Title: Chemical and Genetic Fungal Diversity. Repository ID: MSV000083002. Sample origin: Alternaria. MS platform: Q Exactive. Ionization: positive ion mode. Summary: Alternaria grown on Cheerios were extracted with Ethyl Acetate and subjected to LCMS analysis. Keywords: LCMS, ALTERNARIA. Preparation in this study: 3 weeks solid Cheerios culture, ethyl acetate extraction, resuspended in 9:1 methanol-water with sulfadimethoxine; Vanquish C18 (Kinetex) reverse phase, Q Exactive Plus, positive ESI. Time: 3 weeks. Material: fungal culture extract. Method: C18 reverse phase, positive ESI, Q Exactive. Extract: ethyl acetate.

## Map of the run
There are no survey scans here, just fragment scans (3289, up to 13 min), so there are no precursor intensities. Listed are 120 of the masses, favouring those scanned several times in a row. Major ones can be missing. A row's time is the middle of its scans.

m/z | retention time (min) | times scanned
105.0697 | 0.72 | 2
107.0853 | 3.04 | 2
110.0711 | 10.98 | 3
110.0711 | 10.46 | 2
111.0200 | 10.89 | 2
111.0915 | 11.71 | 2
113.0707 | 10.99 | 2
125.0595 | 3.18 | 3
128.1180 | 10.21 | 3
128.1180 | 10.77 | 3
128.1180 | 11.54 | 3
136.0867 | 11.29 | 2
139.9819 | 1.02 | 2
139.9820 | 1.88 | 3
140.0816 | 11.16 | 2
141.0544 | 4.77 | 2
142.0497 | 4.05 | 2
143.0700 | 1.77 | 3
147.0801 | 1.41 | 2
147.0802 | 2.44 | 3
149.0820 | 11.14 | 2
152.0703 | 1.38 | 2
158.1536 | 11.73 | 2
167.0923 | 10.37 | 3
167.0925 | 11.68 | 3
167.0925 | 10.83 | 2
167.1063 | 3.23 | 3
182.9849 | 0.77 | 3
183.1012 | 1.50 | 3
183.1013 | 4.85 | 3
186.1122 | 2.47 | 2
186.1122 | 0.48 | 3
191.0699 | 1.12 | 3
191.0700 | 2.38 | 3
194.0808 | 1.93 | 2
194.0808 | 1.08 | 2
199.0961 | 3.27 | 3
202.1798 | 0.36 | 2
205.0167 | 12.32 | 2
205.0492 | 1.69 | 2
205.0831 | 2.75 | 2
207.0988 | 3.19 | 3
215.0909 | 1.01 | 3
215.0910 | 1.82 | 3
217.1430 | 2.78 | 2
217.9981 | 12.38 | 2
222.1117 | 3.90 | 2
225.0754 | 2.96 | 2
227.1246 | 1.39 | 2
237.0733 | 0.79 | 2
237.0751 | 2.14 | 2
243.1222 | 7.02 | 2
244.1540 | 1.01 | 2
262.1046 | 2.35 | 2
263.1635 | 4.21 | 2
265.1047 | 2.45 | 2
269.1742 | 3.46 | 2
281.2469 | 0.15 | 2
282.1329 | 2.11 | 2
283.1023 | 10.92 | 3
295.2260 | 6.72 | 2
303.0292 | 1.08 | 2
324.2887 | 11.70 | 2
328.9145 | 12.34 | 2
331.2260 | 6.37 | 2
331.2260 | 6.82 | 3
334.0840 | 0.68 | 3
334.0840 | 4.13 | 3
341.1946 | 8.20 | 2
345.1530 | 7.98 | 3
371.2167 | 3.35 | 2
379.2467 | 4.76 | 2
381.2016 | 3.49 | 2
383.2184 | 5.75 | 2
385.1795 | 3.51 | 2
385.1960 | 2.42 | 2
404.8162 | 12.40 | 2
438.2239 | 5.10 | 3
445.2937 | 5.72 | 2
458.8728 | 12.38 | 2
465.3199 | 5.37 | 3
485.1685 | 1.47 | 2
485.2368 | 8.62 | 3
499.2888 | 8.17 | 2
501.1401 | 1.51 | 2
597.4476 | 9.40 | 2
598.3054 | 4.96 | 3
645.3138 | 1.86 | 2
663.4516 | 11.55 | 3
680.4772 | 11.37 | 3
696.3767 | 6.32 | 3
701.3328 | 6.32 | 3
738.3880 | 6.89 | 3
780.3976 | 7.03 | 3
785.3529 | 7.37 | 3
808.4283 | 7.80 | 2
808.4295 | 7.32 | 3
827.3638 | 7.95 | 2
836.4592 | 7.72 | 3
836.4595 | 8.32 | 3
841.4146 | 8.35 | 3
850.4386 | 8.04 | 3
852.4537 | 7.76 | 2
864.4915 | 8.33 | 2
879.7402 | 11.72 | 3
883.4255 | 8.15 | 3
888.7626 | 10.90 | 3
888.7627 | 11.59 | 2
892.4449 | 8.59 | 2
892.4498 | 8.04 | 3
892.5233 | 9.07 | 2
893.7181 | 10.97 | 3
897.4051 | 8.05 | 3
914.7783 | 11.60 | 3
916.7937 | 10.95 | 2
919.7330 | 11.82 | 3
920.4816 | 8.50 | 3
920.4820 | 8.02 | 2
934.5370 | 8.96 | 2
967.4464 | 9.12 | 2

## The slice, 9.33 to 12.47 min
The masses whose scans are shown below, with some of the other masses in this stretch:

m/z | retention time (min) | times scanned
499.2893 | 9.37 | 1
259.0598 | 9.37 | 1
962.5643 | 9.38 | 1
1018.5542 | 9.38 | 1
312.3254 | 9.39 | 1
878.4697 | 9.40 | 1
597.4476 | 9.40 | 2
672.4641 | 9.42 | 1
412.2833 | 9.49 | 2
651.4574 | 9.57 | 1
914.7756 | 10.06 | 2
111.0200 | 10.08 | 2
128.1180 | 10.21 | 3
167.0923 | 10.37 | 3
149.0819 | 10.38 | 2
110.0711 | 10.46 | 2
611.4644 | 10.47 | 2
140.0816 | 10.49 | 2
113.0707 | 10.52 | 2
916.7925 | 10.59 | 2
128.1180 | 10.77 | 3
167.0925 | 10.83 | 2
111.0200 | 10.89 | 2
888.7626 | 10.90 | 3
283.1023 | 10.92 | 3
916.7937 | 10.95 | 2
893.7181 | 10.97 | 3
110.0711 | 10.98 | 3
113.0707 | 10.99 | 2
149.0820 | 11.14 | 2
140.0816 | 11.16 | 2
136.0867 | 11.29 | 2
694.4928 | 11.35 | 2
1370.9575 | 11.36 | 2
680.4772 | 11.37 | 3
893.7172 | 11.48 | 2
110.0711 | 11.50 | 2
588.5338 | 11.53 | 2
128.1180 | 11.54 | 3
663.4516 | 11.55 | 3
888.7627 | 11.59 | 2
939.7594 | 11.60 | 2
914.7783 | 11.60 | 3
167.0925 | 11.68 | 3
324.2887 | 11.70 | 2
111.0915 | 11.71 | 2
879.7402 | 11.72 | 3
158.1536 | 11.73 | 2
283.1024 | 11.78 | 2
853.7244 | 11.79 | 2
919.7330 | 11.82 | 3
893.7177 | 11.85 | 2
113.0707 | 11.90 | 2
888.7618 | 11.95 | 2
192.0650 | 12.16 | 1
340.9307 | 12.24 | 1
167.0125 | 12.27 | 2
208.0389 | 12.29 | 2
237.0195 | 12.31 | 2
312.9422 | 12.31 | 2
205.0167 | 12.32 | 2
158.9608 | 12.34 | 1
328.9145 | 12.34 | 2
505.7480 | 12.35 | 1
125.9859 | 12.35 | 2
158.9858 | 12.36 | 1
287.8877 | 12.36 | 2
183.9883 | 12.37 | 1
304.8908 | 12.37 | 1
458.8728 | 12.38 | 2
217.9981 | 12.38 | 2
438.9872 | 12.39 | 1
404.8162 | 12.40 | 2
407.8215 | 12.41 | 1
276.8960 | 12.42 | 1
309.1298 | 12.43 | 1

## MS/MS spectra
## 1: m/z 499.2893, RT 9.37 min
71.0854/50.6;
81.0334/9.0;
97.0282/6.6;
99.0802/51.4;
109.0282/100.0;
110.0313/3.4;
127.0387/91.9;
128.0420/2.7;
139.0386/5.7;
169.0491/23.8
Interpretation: Fragments: 127.0387 C6H7O3+, 109.0282 C6H5O2+, 99.0802 C6H11O+, 71.0854 C5H11+. Best ion formula, uncertain: C26H43O9+. Estimated probability 0.81.
Candidates for C26H44O10 [M+H-H2O]+, with the chance of each:
CCC(C)CC(=O)OC1C(O)OC(COC(C)=O)C(OC(=O)CC(C)CC)C1OC(=O)CC(C)CC (20%)
CCCCCC(=O)OC1C(O)OC(COC(C)=O)C(OC(=O)CCCCC)C1OC(=O)CCCCC (10%)
not listed (70%)

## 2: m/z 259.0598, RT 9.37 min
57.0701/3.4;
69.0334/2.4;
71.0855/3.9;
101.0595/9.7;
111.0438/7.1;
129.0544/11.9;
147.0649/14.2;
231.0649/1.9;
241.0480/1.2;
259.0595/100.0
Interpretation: Best ion formula, uncertain: C14H11O5+.

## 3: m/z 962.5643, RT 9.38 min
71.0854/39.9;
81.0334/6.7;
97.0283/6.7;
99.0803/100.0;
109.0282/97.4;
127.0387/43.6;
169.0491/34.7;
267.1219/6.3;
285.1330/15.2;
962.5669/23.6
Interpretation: Small ions: 169.0491 C8H9O4+, 127.0387 C6H7O3+, 109.0282 C6H5O2+, 99.0803 C6H11O+, 71.0854 C5H11+.

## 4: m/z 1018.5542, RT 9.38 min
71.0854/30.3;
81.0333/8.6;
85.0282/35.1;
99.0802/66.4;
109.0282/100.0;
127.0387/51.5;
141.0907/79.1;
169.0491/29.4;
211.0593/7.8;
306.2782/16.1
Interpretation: C50H84NO20+; most likely C50H80O20 as [M+NH4]+. No structure assigned. Estimated probability 0.83.

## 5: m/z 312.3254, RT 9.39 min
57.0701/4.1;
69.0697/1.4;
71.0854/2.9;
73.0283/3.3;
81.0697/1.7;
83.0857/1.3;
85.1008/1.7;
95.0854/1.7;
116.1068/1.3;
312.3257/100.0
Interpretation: Peaks explained: 95.0854 C7H11+, 81.0697 C6H9+, 71.0854 C5H11+, 57.0701 C4H9+. C20H42NO+; most likely C20H41NO as [M+H]+. No structure assigned. Estimated probability 0.86.

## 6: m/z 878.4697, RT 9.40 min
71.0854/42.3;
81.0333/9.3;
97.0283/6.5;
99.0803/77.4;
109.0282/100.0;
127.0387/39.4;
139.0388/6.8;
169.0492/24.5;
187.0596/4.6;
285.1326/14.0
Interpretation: Peaks explained: 109.0282 C6H5O2+, 99.0803 C6H11O+. C42H72NO18+; most likely C42H68O18 as [M+NH4]+. No structure assigned. Estimated probability 0.83.

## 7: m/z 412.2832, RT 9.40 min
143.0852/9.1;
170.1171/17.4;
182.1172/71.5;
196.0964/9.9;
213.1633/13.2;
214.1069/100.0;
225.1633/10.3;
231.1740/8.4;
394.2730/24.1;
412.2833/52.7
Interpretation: Fragments: 394.2730 C26H36NO2+, 213.1633 C16H21+, 182.1172 C10H16NO2+, 170.1171 C9H16NO2+. The ion is C26H38NO3+. Estimated probability 0.99.

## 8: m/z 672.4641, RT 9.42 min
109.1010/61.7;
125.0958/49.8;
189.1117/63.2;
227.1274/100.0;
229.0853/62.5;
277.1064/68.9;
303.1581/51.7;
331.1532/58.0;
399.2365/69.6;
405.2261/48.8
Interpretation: Small ions: 125.0958 C8H13O+, 109.1010 C8H13+.

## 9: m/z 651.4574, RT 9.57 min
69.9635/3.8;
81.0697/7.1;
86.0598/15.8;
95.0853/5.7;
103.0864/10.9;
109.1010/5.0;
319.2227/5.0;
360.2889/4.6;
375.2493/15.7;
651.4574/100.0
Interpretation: Tentative formulas, best first: C36H63N2O8+ 0.25. Small ions: 109.1010 C8H13+, 103.0864 C4H11N2O+, 95.0853 C7H11+, 86.0598 C4H8NO+, 81.0697 C6H9+.

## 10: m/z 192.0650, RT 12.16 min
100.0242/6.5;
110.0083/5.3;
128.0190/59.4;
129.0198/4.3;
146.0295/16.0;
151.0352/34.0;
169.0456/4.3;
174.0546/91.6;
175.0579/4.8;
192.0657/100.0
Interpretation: The ion is C10H10NO3+.

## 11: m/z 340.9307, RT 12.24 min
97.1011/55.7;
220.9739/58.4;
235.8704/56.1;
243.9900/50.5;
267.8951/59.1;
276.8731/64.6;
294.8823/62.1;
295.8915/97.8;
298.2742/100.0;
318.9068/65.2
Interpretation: Small ions: 97.1011 C7H13+.

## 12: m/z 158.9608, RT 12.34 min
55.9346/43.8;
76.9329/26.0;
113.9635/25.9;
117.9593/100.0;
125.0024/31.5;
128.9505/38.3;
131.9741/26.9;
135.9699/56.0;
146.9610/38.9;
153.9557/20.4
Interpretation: Reads as inorganic or metal-containing ion. Estimated probability 0.80.

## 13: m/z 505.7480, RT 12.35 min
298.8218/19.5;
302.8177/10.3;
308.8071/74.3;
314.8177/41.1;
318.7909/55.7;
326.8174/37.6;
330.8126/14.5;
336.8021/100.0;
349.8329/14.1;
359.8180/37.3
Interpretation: Reads as inorganic or metal-containing ion. Estimated probability 0.80.

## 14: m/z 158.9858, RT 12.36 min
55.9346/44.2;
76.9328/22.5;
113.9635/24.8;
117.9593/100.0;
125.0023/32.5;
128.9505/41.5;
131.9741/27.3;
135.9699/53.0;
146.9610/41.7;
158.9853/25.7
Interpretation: Reads as inorganic or metal-containing ion. Estimated probability 0.80.

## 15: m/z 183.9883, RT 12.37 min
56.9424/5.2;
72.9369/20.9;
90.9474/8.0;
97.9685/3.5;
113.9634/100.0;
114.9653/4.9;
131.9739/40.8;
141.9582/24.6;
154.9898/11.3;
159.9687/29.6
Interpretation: Reads as inorganic or metal-containing ion. Estimated probability 0.80.

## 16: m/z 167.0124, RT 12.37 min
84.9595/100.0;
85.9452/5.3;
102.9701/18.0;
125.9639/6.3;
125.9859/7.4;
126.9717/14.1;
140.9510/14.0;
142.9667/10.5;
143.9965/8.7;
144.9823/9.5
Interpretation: Reads as inorganic or metal-containing ion. Estimated probability 0.80.

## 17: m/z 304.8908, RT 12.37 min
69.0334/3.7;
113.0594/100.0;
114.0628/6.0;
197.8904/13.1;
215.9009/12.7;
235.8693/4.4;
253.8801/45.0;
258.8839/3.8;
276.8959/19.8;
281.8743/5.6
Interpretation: Reads as inorganic or metal-containing ion. Estimated probability 0.80.

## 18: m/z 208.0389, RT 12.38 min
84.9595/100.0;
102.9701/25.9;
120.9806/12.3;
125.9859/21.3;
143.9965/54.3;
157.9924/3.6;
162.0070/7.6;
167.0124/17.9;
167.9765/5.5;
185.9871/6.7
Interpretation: Reads as calcium adduct ion (CaC7H10N3O2+). Estimated probability 0.63.

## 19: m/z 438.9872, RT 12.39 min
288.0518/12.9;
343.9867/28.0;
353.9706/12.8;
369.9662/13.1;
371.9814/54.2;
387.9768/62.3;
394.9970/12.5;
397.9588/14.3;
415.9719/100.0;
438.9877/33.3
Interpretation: Reads as inorganic or metal-containing ion. Estimated probability 0.80.

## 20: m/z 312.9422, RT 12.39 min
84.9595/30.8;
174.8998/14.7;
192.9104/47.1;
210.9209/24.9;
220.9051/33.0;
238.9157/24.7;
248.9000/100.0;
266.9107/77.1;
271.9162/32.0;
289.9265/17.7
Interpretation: Reads as inorganic or metal-containing ion. Estimated probability 0.80.

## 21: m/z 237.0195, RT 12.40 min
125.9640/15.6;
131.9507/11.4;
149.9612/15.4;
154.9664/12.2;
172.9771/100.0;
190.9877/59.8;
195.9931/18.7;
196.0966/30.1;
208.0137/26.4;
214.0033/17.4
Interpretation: Reads as iron adduct ion (FeC8H11N3O2+). A better scan would help confirm this. Estimated probability 0.86.

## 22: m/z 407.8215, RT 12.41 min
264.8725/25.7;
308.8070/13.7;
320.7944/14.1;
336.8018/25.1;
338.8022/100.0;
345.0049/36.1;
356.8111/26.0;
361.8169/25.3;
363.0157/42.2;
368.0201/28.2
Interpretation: Reads as inorganic or metal-containing ion. Estimated probability 0.80.

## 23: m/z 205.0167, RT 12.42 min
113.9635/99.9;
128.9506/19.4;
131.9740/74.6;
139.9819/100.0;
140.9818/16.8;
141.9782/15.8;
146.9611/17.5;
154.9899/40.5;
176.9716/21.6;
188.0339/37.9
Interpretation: Reads as inorganic or metal-containing ion. Estimated probability 0.80.

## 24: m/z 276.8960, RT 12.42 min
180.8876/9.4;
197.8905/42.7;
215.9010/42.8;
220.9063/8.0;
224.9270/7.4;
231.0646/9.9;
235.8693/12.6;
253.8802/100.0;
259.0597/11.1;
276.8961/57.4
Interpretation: Reads as inorganic or metal-containing ion. Estimated probability 0.80.

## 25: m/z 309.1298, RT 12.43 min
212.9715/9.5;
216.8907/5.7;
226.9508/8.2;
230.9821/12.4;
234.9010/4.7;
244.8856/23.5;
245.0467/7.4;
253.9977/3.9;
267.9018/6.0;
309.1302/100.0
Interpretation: Best ion formula, uncertain: C14H22NaO6+. Another ion of the same compound would help confirm this.

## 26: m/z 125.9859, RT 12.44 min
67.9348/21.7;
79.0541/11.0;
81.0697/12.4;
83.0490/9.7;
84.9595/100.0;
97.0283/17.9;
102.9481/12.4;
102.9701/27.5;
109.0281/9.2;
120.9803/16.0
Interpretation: No confident match or formula.

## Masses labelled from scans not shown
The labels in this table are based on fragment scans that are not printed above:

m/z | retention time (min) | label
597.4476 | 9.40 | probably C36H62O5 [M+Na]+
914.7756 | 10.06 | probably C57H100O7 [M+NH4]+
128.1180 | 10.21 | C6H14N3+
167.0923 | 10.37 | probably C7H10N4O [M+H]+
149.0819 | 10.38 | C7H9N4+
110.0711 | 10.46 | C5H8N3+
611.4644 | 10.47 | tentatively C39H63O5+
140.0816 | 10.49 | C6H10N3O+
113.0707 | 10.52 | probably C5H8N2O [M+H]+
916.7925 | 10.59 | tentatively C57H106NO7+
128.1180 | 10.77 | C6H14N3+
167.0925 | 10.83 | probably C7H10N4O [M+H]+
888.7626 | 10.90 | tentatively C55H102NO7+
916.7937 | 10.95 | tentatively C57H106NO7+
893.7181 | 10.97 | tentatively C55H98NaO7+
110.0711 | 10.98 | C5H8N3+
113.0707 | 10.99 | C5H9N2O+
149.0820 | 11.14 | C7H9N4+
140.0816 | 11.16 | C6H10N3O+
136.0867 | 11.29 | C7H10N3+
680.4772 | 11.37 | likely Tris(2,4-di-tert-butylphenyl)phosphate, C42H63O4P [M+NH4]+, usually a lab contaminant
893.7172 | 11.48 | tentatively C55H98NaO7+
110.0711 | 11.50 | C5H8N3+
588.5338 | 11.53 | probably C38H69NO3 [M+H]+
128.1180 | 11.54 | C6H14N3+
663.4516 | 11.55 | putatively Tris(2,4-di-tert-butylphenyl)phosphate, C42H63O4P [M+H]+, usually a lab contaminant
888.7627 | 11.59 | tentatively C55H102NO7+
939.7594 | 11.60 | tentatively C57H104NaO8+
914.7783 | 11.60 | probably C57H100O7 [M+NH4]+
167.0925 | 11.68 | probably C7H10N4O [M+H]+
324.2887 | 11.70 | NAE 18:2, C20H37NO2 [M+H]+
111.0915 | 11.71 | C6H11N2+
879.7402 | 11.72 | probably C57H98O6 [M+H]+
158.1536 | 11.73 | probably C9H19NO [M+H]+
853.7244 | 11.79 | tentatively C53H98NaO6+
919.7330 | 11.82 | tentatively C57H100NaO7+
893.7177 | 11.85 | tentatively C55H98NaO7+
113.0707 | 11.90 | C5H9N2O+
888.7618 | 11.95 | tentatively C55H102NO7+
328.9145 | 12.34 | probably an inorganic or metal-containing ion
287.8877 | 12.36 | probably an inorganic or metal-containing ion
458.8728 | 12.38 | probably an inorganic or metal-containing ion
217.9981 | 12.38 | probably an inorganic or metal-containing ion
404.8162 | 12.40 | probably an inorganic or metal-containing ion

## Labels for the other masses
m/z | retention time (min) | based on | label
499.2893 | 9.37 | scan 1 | tentatively C26H43O9+
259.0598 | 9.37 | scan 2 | tentatively C14H11O5+
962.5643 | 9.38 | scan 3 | unassigned
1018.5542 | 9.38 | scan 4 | probably C50H80O20 [M+NH4]+
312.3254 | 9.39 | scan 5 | probably C20H41NO [M+H]+
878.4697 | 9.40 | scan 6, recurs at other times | probably C42H68O18 [M+NH4]+ (perhaps background, or a peak's tail)
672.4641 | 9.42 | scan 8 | unassigned
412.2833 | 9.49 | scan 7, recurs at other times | C26H38NO3+ (perhaps background, or a peak's tail)
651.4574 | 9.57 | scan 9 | unassigned
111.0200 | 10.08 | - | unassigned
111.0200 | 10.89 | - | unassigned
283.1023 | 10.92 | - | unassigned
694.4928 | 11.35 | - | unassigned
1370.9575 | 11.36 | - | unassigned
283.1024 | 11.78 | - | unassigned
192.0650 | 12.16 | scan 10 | probably C10H10NO3+
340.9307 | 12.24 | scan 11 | unassigned
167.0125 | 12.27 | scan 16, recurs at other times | probably an inorganic or metal-containing ion (perhaps background, or a peak's tail)
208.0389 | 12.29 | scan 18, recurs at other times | probably a calcium adduct ion (perhaps background, or a peak's tail)
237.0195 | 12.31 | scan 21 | probably an iron adduct ion
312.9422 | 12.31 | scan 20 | probably an inorganic or metal-containing ion
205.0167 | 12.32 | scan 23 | probably an inorganic or metal-containing ion
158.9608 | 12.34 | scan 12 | probably an inorganic or metal-containing ion
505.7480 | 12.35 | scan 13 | probably an inorganic or metal-containing ion
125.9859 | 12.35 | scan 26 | unassigned
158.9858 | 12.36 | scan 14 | probably an inorganic or metal-containing ion
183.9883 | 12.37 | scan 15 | probably an inorganic or metal-containing ion
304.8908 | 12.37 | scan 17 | probably an inorganic or metal-containing ion
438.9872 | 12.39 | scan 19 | probably an inorganic or metal-containing ion
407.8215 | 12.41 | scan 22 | probably an inorganic or metal-containing ion
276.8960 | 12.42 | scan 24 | probably an inorganic or metal-containing ion
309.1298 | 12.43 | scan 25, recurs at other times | tentatively C14H22NaO6+ (perhaps background, or a peak's tail)